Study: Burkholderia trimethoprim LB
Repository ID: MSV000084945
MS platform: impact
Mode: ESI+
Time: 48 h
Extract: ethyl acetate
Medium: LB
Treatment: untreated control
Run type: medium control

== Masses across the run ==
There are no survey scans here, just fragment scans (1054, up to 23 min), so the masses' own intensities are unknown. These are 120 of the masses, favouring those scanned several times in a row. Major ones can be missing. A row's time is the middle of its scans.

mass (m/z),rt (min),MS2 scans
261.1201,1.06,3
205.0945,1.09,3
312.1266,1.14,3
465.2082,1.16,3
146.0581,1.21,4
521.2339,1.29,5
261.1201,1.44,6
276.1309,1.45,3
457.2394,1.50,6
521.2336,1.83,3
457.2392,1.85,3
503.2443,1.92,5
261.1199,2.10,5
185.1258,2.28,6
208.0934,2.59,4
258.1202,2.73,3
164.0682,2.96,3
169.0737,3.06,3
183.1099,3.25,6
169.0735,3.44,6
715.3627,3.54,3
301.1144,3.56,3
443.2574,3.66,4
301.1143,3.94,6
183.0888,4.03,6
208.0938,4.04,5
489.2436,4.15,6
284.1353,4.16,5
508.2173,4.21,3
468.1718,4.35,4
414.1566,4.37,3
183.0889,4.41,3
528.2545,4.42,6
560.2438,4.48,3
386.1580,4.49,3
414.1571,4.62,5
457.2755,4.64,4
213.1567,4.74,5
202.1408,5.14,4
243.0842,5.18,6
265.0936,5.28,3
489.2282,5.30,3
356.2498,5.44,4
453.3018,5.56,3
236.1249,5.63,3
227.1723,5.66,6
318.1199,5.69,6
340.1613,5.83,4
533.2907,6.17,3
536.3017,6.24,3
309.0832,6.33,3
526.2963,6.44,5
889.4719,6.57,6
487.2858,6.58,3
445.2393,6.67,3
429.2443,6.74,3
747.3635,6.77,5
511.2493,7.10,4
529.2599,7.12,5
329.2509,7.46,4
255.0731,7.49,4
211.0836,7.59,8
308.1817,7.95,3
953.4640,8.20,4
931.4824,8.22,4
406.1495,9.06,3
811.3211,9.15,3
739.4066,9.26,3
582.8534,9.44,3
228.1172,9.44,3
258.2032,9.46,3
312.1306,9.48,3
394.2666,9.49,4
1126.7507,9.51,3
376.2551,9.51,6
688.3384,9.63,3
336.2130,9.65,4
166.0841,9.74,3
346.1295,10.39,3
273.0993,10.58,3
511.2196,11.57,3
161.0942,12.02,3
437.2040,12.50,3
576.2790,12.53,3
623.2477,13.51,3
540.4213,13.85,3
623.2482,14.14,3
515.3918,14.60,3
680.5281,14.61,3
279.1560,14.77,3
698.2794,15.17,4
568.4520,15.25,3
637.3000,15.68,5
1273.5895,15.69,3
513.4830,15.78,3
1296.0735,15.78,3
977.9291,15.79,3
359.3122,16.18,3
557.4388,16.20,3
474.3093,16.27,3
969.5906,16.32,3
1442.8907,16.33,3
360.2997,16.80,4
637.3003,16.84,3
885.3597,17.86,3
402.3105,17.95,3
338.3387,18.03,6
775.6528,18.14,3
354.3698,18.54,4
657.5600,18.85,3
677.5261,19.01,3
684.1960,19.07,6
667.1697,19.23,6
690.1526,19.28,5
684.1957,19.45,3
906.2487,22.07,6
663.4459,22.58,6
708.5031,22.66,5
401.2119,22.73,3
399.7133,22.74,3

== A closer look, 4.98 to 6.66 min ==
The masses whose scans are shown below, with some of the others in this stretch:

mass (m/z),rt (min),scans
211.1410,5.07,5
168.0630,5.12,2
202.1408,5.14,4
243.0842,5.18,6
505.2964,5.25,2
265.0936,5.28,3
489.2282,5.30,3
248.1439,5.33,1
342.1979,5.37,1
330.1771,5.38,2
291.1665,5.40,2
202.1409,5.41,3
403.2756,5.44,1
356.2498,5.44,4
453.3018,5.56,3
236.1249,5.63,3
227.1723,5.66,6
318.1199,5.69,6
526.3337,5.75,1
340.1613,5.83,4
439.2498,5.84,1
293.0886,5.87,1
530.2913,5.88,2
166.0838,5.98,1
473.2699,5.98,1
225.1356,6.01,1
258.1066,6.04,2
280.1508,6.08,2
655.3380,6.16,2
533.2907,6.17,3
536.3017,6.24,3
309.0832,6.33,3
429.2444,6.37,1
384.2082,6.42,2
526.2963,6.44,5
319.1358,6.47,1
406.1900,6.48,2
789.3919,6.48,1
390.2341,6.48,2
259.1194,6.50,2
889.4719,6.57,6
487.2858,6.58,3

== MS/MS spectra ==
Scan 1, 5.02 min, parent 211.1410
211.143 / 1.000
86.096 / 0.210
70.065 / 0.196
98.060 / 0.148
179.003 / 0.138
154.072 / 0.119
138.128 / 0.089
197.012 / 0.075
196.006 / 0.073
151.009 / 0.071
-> Tentatively Cyclo(proline-leucine), CC(C)CC1NC(=O)C2CCCN2C1=O or a related isomer (C11H18N2O2, [M+H]+). (p = 0.58). Likely class: Carboxylic acids and derivatives.
Fragment ions: 70.065 C4H8N+ (C7H11NO2 lost); 86.096 C5H12N+ (C6H7NO2 lost); 98.060 C5H8NO+ (C6H11NO lost); 138.128 C9H16N+ (C2H3NO2 lost); 211.143 C11H19N2O2+ precursor
Chance of each structure for C11H18N2O2 [M+H]+: Cyclo(proline-leucine), CC(C)CC1NC(=O)C2CCCN2C1=O, p=0.24; not listed, p=0.76

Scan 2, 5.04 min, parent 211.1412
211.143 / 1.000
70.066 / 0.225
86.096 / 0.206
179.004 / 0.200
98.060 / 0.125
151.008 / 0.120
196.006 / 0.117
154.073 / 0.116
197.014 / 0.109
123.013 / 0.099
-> Tentatively Cyclo(proline-leucine), CC(C)CC1NC(=O)C2CCCN2C1=O or a related isomer (C11H18N2O2, [M+H]+). (p = 0.58). Likely class: Carboxylic acids and derivatives.
Fragment ions: 70.066 C4H8N+ (C7H11NO2 lost); 86.096 C5H12N+ (C6H7NO2 lost); 98.060 C5H8NO+ (C6H11NO lost); 211.143 C11H19N2O2+ precursor
Chance of each structure for C11H18N2O2 [M+H]+: Cyclo(proline-leucine), CC(C)CC1NC(=O)C2CCCN2C1=O, p=0.24; not listed, p=0.76

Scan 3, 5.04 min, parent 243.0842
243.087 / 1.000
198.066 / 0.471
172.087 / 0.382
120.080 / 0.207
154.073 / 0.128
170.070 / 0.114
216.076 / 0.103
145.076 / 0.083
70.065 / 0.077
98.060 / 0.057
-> Low-mass fragments fit 70.065 C4H8N+. Formula: undetermined. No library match.

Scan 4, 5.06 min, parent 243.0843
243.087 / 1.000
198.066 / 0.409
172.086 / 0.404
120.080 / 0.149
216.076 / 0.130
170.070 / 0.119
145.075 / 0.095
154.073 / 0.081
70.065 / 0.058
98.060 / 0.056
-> Low-mass fragments fit 70.065 C4H8N+. Formula: undetermined. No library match.

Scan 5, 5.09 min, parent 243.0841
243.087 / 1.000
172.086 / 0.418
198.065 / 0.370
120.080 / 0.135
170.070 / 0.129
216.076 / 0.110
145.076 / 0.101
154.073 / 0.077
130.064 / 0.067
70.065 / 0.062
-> Low-mass fragments fit 70.065 C4H8N+. Formula: undetermined. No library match.

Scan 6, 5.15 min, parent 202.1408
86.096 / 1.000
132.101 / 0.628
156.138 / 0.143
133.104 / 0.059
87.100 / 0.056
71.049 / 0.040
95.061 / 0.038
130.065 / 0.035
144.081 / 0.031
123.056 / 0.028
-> The ion is C10H20NO3+. (p = 0.92). Likely class: Carboxylic acids and derivatives.
Fragment ions: 86.096 C5H12N+ (C5H8O3 lost); 132.101 C6H14NO2+ (C4H6O lost); 156.138 C9H18NO+ (CH2O2 lost)
Chance of each structure for C10H19NO3 [M+H]+: C4:0 N-Acyl Leucine, CCCC(=O)NC(CC(C)C)C(=O)O, p=0.09; N-butyryl-isoleucine, CCCC(=O)NC(C(=O)O)C(C)CC, p=0.05; not listed, p=0.86

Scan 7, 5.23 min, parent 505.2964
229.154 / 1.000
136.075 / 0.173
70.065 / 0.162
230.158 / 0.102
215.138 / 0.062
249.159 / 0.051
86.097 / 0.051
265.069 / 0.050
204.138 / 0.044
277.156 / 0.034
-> Tentatively CCC(C)C(NC(=O)C1CCCN1C(=O)C(NC(=O)C(N)Cc1ccc(O)cc1)C(C)CC)C(=O)O or a related isomer (C26H40N4O6, [M+H]+). (p = 0.53).
Fragment ions: 70.065 C4H8N+; 86.097 C5H12N+; 136.075 C8H10NO+; 204.138 C13H18NO+; 215.138 C10H19N2O3+; 229.154 C11H21N2O3+; 249.159 C14H21N2O2+

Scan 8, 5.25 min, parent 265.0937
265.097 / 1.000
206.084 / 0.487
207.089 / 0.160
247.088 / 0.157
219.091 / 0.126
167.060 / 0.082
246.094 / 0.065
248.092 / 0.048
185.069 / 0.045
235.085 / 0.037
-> Probably not a sample metabolite as such: calcium adduct ion, CaC13H21OS+. (p = 0.64)

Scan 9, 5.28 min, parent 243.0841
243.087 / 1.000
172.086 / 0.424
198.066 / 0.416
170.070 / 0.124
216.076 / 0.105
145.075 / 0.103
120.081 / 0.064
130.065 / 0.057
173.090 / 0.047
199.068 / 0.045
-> Low-mass fragments fit 120.081 C8H10N+. Formula: undetermined. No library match.

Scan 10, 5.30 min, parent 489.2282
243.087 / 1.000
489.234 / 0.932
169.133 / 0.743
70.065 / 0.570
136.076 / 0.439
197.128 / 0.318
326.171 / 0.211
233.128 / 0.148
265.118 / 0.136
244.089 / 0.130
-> Low-mass fragments fit 70.065 C4H8N+. Formula: undetermined. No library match.

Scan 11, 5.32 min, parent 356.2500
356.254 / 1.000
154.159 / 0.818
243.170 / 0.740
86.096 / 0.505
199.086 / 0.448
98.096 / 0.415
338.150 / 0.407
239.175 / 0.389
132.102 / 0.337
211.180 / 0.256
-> Likely formula C18H33N3O4 ([M+H]+, ion C18H34N3O4+). (p = 0.73). Likely class: Carboxylic acids and derivatives.
Fragment ions: 86.096 C5H12N+; 98.096 C6H12N+; 132.102 C6H14NO2+; 154.159 C10H20N+; 211.180 C12H23N2O+ (C6H11NO3 lost); 239.175 C13H23N2O2+ (C5H11NO2 lost); 243.170 C12H23N2O3+ (C6H11NO lost); 356.254 C18H34N3O4+ precursor

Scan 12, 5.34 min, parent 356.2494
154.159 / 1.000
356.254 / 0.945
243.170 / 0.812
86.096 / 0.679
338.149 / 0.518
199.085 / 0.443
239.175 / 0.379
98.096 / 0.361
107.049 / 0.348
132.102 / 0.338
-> Low-mass fragments fit 154.159 C10H20N+, 98.096 C6H12N+, 86.096 C5H12N+. Formula: undetermined. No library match.

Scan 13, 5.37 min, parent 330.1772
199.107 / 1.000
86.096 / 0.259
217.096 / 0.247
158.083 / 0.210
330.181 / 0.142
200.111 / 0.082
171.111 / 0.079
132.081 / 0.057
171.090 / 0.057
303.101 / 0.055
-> Tentative composition C18H24N3O3+. (p = 0.64).
Fragment ions: 86.096 C5H12N+; 132.081 C9H10N+ (C9H14N2O3 lost); 171.090 C11H11N2+ (C7H13NO3 lost); 171.111 C8H15N2O2+ (C10H9NO lost); 199.107 C9H15N2O3+ (C9H9N lost); 217.096 C12H13N2O2+ (C6H11NO lost); 330.181 C18H24N3O3+ precursor

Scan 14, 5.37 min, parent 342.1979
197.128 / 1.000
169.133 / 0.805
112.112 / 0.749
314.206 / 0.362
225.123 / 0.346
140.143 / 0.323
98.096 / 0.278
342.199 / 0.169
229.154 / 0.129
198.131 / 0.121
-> Low-mass fragments fit 140.143 C9H18N+, 112.112 C7H14N+, 98.096 C6H12N+. Formula: undetermined. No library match.

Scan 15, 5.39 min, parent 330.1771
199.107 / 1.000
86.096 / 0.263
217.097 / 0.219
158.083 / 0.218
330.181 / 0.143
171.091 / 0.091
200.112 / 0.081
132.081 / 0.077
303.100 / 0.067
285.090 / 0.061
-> Tentative composition C18H24N3O3+. (p = 0.64).
Fragment ions: 86.096 C5H12N+; 132.081 C9H10N+ (C9H14N2O3 lost); 171.091 C11H11N2+ (C7H13NO3 lost); 199.107 C9H15N2O3+ (C9H9N lost); 217.097 C12H13N2O2+ (C6H11NO lost); 330.181 C18H24N3O3+ precursor

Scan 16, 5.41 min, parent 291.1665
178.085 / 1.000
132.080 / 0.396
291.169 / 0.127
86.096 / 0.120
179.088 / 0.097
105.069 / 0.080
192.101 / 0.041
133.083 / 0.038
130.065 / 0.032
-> Likely formula C16H22N2O3 ([M+H]+, ion C16H23N2O3+). (p = 0.72).
Fragment ions: 86.096 C5H12N+; 105.069 C8H9+ (C8H14N2O3 lost); 132.080 C9H10N+ (C7H13NO3 lost); 178.085 C10H12NO2+ (C6H11NO lost); 192.101 C11H14NO2+ (C5H9NO lost); 291.169 C16H23N2O3+ precursor

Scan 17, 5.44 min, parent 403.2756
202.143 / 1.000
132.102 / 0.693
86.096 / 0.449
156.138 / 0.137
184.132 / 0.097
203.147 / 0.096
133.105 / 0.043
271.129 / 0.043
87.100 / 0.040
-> The ion is C20H39N2O6+. (p = 0.99). Likely class: Carboxylic acids and derivatives.
Fragment ions: 86.096 C5H12N+; 132.102 C6H14NO2+; 156.138 C9H18NO+; 184.132 C10H18NO2+; 202.143 C10H20NO3+

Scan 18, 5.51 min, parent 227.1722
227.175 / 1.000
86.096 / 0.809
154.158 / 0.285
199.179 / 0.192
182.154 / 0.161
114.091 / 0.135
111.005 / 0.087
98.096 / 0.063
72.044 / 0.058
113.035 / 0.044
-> The ion is C12H23N2O2+. (p = 0.92). Likely class: Carboxylic acids and derivatives.
Fragment ions: 72.044 C3H6NO+ (C9H17NO lost); 86.096 C5H12N+ (C7H11NO2 lost); 98.096 C6H12N+ (C6H11NO2 lost); 113.035 C4H5N2O2+ (C8H18 lost); 114.091 C6H12NO+ (C6H11NO lost); 154.158 C10H20N+ (C2H3NO2 lost); 182.154 C11H20NO+ (CH3NO lost); 199.179 C11H23N2O+ (CO lost); 227.175 C12H23N2O2+ precursor
Chance of each structure: Leucylleucine, CC(C)CC(N)C(=O)NC(CC(C)C)C(=O)O as [M+H-H2O]+, p=0.26; Cyclo(L-leucyl-leucyl), CC(C)CC1NC(=O)C(CC(C)C)NC1=O as [M+H]+, p=0.06; Cyclo-(Leu-Ile), CCC(C)C1N=C(O)C(CC(C)C)N=C1O as [M+H]+, p=0.06; not listed, p=0.62

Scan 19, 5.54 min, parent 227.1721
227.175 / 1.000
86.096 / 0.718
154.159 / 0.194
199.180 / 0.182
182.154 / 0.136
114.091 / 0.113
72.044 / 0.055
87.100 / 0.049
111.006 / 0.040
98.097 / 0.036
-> Low-mass fragments fit 154.159 C10H20N+, 86.096 C5H12N+. Formula: undetermined. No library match.

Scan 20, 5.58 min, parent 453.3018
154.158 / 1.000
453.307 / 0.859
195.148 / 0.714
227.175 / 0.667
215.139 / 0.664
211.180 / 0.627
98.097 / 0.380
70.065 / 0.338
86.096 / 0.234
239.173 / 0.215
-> Tentative composition C23H41N4O5+. (p = 0.70).
Fragment ions: 70.065 C4H8N+; 86.096 C5H12N+; 98.097 C6H12N+; 154.158 C10H20N+; 195.148 C11H19N2O+; 211.180 C12H23N2O+; 215.139 C10H19N2O3+; 227.175 C12H23N2O2+; 239.173 C13H23N2O2+; 453.307 C23H41N4O5+ precursor

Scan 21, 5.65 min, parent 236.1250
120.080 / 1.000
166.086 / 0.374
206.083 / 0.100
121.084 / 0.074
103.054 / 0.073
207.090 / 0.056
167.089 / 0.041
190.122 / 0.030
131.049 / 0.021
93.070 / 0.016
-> [M+H]+ of C13H17NO3; best candidate, uncertain: Phe-C4:0, CCCC(=O)NC(Cc1ccccc1)C(=O)O. (p = 0.53). Likely class: Carboxylic acids and derivatives.
Fragment ions: 103.054 C8H7+ (C5H11NO3 lost); 120.080 C8H10N+ (C5H8O3 lost); 166.086 C9H12NO2+ (C4H6O lost)
Chance of each structure for C13H17NO3 [M+H]+: Phe-C4:0, CCCC(=O)NC(Cc1ccccc1)C(=O)O, p=0.53; 2-(2-methylpropanoylamino)-3-phenylpropanoic acid, CC(C)C(=O)NC(Cc1ccccc1)C(=O)O, p=0.18; not listed, p=0.29

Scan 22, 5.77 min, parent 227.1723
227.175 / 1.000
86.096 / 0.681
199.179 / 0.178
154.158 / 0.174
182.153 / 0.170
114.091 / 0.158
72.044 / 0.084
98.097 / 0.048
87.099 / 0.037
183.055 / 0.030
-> The ion is C12H23N2O2+. (p = 0.92). Likely class: Carboxylic acids and derivatives.
Fragment ions: 72.044 C3H6NO+ (C9H17NO lost); 86.096 C5H12N+ (C7H11NO2 lost); 98.097 C6H12N+ (C6H11NO2 lost); 114.091 C6H12NO+ (C6H11NO lost); 154.158 C10H20N+ (C2H3NO2 lost); 182.153 C11H20NO+ (CH3NO lost); 199.179 C11H23N2O+ (CO lost); 227.175 C12H23N2O2+ precursor
Chance of each structure: Leucylleucine, CC(C)CC(N)C(=O)NC(CC(C)C)C(=O)O as [M+H-H2O]+, p=0.26; Cyclo(L-leucyl-leucyl), CC(C)CC1NC(=O)C(CC(C)C)NC1=O as [M+H]+, p=0.06; Cyclo-(Leu-Ile), CCC(C)C1N=C(O)C(CC(C)C)N=C1O as [M+H]+, p=0.06; not listed, p=0.62

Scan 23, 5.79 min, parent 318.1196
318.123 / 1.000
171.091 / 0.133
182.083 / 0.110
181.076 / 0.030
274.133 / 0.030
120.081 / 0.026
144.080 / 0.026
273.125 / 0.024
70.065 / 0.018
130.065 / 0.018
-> Tentative composition C19H16N3O2+. (p = 0.83).
Fragment ions: 70.065 C4H8N+; 120.081 C8H10N+ (C11H6N2O2 lost); 130.065 C9H8N+ (C10H8N2O2 lost); 144.080 C10H10N+ (C9H6N2O2 lost); 171.091 C11H11N2+ (C8H5NO2 lost); 181.076 C12H9N2+ (C7H7NO2 lost); 274.133 C18H16N3+ (CO2 lost); 318.123 C19H16N3O2+ precursor

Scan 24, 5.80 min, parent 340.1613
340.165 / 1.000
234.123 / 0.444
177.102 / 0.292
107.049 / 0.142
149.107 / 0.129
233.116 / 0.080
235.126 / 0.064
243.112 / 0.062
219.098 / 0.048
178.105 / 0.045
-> Tentative composition C19H22N3O3+. (p = 0.66).
Fragment ions: 107.049 C7H7O+; 149.107 C9H13N2+ (C10H9NO3 lost); 177.102 C10H13N2O+ (C9H9NO2 lost); 234.123 C12H16N3O2+ (C7H6O lost); 243.112 C14H15N2O2+ (C5H7NO lost); 340.165 C19H22N3O3+ precursor

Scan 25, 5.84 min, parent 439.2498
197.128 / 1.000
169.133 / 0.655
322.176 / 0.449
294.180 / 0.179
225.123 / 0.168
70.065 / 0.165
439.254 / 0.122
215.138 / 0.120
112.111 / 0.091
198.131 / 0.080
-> Low-mass fragments fit 112.111 C7H14N+, 70.065 C4H8N+. Formula: undetermined. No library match.

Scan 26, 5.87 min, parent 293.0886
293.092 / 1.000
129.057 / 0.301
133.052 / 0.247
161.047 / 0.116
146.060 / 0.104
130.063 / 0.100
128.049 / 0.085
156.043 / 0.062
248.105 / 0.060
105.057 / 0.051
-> Tentatively N-(1,3-benzodioxol-5-yl)quinoline-4-carboxamide, O=C(Nc1ccc2c(c1)OCO2)c1ccnc2ccccc12 or a related isomer (C17H12N2O3, [M+H]+). (p = 0.51).
Fragment ions: 128.049 C9H6N+ (C8H7NO3 lost); 146.060 C9H8NO+ (C8H5NO2 lost); 156.043 C10H6NO+ (C7H7NO2 lost); 293.092 C17H13N2O3+ precursor
Chance of each structure for C17H12N2O3 [M+H]+: N-(1,3-benzodioxol-5-yl)quinoline-4-carboxamide, O=C(Nc1ccc2c(c1)OCO2)c1ccnc2ccccc12, p=0.38; not listed, p=0.62

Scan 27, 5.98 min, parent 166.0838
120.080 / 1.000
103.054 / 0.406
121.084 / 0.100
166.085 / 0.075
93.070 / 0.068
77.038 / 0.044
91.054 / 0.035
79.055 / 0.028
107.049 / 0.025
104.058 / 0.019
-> Likely formula C9H11NO2 ([M+H]+, ion C9H12NO2+). (p = 0.88).
Fragment ions: 77.038 C6H5+ (C3H7NO2 lost); 93.070 C7H9+ (C2H3NO2 lost); 103.054 C8H7+ (CH5NO2 lost); 120.080 C8H10N+ (CH2O2 lost); 166.085 C9H12NO2+ precursor
Chance of each structure for C9H11NO2 [M+H]+: Phenylalanine, NC(Cc1ccccc1)C(=O)O, p=0.15; not listed, p=0.85

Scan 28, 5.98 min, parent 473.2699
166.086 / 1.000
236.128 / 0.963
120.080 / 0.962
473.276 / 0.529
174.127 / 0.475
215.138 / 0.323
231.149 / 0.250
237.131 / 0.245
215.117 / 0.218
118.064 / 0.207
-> Formula: undetermined. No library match.

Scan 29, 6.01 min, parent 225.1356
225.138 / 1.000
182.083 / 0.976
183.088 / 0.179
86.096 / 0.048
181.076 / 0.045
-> Tentatively 1-butyl-9H-pyrido[3,4-b]indole, CCCCc1nccc2c1[nH]c1ccccc12 or a related isomer (C15H16N2, [M+H]+). (p = 0.50).
Fragment ions: 86.096 C5H12N+ (C10H5N lost); 181.076 C12H9N2+ (C3H8 lost); 225.138 C15H17N2+ precursor

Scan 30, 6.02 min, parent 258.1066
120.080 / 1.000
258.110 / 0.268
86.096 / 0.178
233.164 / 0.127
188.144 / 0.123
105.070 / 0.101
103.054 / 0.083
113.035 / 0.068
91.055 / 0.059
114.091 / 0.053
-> Low-mass fragments fit 120.080 C8H10N+, 105.070 C8H9+, 91.055 C7H7+, 86.096 C5H12N+. Formula: undetermined. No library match.

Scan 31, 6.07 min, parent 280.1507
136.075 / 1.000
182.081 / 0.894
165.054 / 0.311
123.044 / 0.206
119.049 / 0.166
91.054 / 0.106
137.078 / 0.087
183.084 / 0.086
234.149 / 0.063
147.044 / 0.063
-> Tentative composition C15H22NO4+. (p = 0.65).
Fragment ions: 91.054 C7H7+ (C8H15NO4 lost); 119.049 C8H7O+ (C7H15NO3 lost); 123.044 C7H7O2+ (C8H15NO2 lost); 136.075 C8H10NO+ (C7H12O3 lost); 147.044 C9H7O2+ (C6H15NO2 lost); 165.054 C9H9O3+ (C6H13NO lost); 182.081 C9H12NO3+ (C6H10O lost); 234.149 C14H20NO2+ (CH2O2 lost)

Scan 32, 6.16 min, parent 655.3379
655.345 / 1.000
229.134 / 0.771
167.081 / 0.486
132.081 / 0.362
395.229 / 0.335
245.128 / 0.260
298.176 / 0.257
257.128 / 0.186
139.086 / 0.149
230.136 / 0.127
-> Low-mass fragments fit 132.081 C9H10N+. Formula: undetermined. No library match.

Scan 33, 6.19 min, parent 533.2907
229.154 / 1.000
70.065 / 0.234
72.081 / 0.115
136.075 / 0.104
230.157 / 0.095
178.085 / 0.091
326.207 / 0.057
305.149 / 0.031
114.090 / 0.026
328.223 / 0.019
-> Likely formula C27H40N4O7 ([M+H]+, ion C27H41N4O7+). (p = 0.99). Likely class: Carboxylic acids and derivatives.
Fragment ions: 70.065 C4H8N+; 72.081 C4H10N+; 136.075 C8H10NO+; 178.085 C10H12NO2+; 229.154 C11H21N2O3+; 326.207 C16H28N3O4+

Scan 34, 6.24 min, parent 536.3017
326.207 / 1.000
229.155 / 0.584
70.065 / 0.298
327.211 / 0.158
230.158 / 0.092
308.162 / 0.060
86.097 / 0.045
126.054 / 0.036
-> Tentative composition C26H42N5O7+. (p = 0.66).
Fragment ions: 70.065 C4H8N+; 86.097 C5H12N+; 229.155 C11H21N2O3+; 308.162 C15H22N3O4+; 326.207 C16H28N3O4+

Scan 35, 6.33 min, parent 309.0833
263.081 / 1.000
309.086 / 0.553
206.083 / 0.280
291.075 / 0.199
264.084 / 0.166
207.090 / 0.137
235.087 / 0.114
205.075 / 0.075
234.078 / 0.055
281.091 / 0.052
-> Likely Flazin, O=C(O)c1cc2c([nH]c3ccccc32)c(-c2ccc(CO)o2)n1 (C17H12N2O4, [M+H]+). (p = 0.81). Likely class: Harmala alkaloids.
Fragment ions: 205.075 C14H9N2+ (C3H4O4 lost); 207.090 C14H11N2+ (C3H2O4 lost); 235.087 C15H11N2O+ (C2H2O3 lost); 263.081 C16H11N2O2+ (CH2O2 lost); 281.091 C16H13N2O3+ (CO lost); 291.075 C17H11N2O3+ (H2O lost); 309.086 C17H13N2O4+ precursor
Chance of each structure for C17H12N2O4 [M+H]+: Flazin, O=C(O)c1cc2c([nH]c3ccccc32)c(-c2ccc(CO)o2)n1, p=0.81; not listed, p=0.19

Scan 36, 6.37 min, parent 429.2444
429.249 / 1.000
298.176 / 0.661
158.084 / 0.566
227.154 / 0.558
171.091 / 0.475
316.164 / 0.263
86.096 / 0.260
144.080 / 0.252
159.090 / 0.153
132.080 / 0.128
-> Likely formula C23H32N4O4 ([M+H]+, ion C23H33N4O4+). (p = 0.85).
Fragment ions: 86.096 C5H12N+; 132.080 C9H10N+; 144.080 C10H10N+; 171.091 C11H11N2+; 227.154 C15H19N2+; 298.176 C14H24N3O4+ (C9H9N lost); 316.164 C17H22N3O3+ (C6H11NO lost); 429.249 C23H33N4O4+ precursor

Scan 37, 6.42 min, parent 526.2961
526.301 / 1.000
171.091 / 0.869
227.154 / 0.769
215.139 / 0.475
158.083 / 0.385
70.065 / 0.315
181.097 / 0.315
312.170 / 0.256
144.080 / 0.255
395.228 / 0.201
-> Tentative composition C28H40N5O5+. (p = 0.66).
Fragment ions: 70.065 C4H8N+; 144.080 C10H10N+; 171.091 C11H11N2+; 181.097 C9H13N2O2+; 215.139 C10H19N2O3+; 227.154 C15H19N2+; 312.170 C18H22N3O2+; 395.228 C19H31N4O5+ (C9H9N lost); 526.301 C28H40N5O5+ precursor
Chance of each structure for C28H39N5O5 [M+H]+: CC(C)CC1NC(C(=O)NCC(=O)N2CCCC2C(=O)NC(C(=O)O)C(C)C)Cc2c[nH]c3cccc1c23 (in silico), p=0.11; not listed, p=0.89

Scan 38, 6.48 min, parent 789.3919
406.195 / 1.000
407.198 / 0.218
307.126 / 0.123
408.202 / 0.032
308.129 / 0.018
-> Tentative composition C36H58N6NaO12+. (p = 0.51)

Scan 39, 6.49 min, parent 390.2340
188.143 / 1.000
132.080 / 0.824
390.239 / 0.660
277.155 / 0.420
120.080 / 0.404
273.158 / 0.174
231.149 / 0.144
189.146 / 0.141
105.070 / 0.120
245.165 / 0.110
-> Tentative composition C21H32N3O4+. (p = 0.78).
Fragment ions: 105.070 C8H9+; 120.080 C8H10N+; 132.080 C9H10N+; 188.143 C13H18N+; 231.149 C14H19N2O+ (C7H13NO3 lost); 245.165 C15H21N2O+ (C6H11NO3 lost); 273.158 C16H21N2O2+ (C5H11NO2 lost); 277.155 C15H21N2O3+ (C6H11NO lost); 390.239 C21H32N3O4+ precursor

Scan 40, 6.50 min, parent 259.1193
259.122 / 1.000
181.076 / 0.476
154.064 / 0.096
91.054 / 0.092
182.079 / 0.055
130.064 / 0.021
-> Formula candidates: C13H15N4O2+ 0.81. Top candidate: [M+H]+ of C13H14N4O2. If C13H15N4O2+: fragment formulas: 181.076 C12H9N2+, 154.064 C11H8N+, 130.064 C9H8N+, 91.054 C7H7+. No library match.

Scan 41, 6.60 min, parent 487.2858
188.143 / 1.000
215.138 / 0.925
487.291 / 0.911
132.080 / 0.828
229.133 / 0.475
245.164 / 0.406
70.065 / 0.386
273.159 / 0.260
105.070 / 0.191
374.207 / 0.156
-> Likely formula C26H38N4O5 ([M+H]+, ion C26H39N4O5+). (p = 0.76).
Fragment ions: 70.065 C4H8N+; 105.070 C8H9+; 132.080 C9H10N+; 188.143 C13H18N+; 215.138 C10H19N2O3+; 229.133 C14H17N2O+; 245.164 C15H21N2O+; 273.159 C16H21N2O2+; 374.207 C20H28N3O4+ (C6H11NO lost); 487.291 C26H39N4O5+ precursor

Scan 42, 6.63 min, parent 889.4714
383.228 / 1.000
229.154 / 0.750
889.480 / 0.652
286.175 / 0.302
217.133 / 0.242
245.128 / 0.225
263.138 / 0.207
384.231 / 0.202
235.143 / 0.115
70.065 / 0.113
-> Tentatively CCC(C)C(NC(=O)C1CCCN1C(=O)CNC(=O)C1CCCN1C(=O)C(Cc1ccccc1)NC(=O)C1CCCN1C(=O)C(Cc1ccc(O)cc1)NC(=O)C(N)C(C)C)C(=O)O or a related isomer (C46H64N8O10, [M+H]+). (p = 0.51). Likely class: Carboxylic acids and derivatives.
Fragment ions: 70.065 C4H8N+; 217.133 C13H17N2O+; 229.154 C11H21N2O3+; 235.143 C13H19N2O2+; 889.480 C46H65N8O10+ precursor
Chance of each structure for C46H64N8O10 [M+H]+: CCC(C)C(NC(=O)C1CCCN1C(=O)CNC(=O)C1CCCN1C(=O)C(Cc1ccccc1)NC(=O)C1CCCN1C(=O)C(Cc1ccc(O)cc1)NC(=O)C(N)C(C)C)C(=O)O, p=0.38; not listed, p=0.62

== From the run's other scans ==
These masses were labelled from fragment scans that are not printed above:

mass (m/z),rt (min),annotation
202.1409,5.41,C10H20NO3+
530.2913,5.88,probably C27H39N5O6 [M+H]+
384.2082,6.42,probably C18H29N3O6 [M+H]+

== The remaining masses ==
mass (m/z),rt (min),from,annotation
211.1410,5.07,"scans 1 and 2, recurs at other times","tentatively Cyclo(proline-leucine) or an isomer, C11H18N2O2 [M+H]+ (perhaps background, or a peak's tail)"
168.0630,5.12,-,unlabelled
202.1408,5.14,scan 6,C10H20NO3+
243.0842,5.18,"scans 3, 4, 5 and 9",unlabelled
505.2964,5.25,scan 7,"tentatively CCC(C)C(NC(=O)C1CCCN1C(=O)C(NC(=O)C(N)Cc1ccc(O)cc1)C(C)CC)C(=O)O or an isomer, C26H40N4O6 [M+H]+"
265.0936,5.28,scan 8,probably a calcium adduct ion
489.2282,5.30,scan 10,unlabelled
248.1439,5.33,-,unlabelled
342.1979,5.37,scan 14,unlabelled
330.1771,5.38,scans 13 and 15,tentatively C18H24N3O3+
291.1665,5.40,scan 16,probably C16H22N2O3 [M+H]+
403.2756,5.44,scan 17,C20H39N2O6+
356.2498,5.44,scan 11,probably C18H33N3O4 [M+H]+
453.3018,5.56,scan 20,tentatively C23H41N4O5+
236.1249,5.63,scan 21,"tentatively Phe-C4:0, C13H17NO3 [M+H]+"
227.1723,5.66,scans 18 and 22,C12H23N2O2+
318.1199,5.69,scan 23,tentatively C19H16N3O2+
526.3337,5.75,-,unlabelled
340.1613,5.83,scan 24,tentatively C19H22N3O3+
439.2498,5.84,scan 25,unlabelled
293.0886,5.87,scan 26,"tentatively N-(1,3-benzodioxol-5-yl)quinoline-4-carboxamide or an isomer, C17H12N2O3 [M+H]+"
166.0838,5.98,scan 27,probably C9H11NO2 [M+H]+
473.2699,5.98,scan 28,unlabelled
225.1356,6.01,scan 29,"tentatively 1-butyl-9H-pyrido[3,4-b]indole or an isomer, C15H16N2 [M+H]+"
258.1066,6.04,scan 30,unlabelled
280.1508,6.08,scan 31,tentatively C15H22NO4+
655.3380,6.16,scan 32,unlabelled
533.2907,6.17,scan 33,probably C27H40N4O7 [M+H]+
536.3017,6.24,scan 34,tentatively C26H42N5O7+
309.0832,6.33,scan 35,"likely Flazin, C17H12N2O4 [M+H]+"
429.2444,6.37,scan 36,probably C23H32N4O4 [M+H]+
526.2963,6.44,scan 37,tentatively C28H40N5O5+
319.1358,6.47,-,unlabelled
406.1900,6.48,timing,probably [M+Na]+ of the molecule that gives 384.2082 (C18H29N3O6)
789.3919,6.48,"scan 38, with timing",probably [2M+Na]+ of the molecule that gives 384.2082 (C18H29N3O6)
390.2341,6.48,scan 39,tentatively C21H32N3O4+
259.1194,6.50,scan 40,unlabelled
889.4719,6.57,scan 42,"tentatively CCC(C)C(NC(=O)C1CCCN1C(=O)CNC(=O)C1CCCN1C(=O)C(Cc1ccccc1)NC(=O)C1CCCN1C(=O)C(Cc1ccc(O)cc1)NC(=O)C(N)C(C)C)C(=O)O or an isomer, C46H64N8O10 [M+H]+"
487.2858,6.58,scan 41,probably C26H38N4O5 [M+H]+

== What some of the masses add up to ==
- At 6.42 min, 3 masses probably come from one molecule, C18H29N3O6: 384.2082 [M+H]+, 406.1900 [M+Na]+ and 789.3919 [2M+Na]+.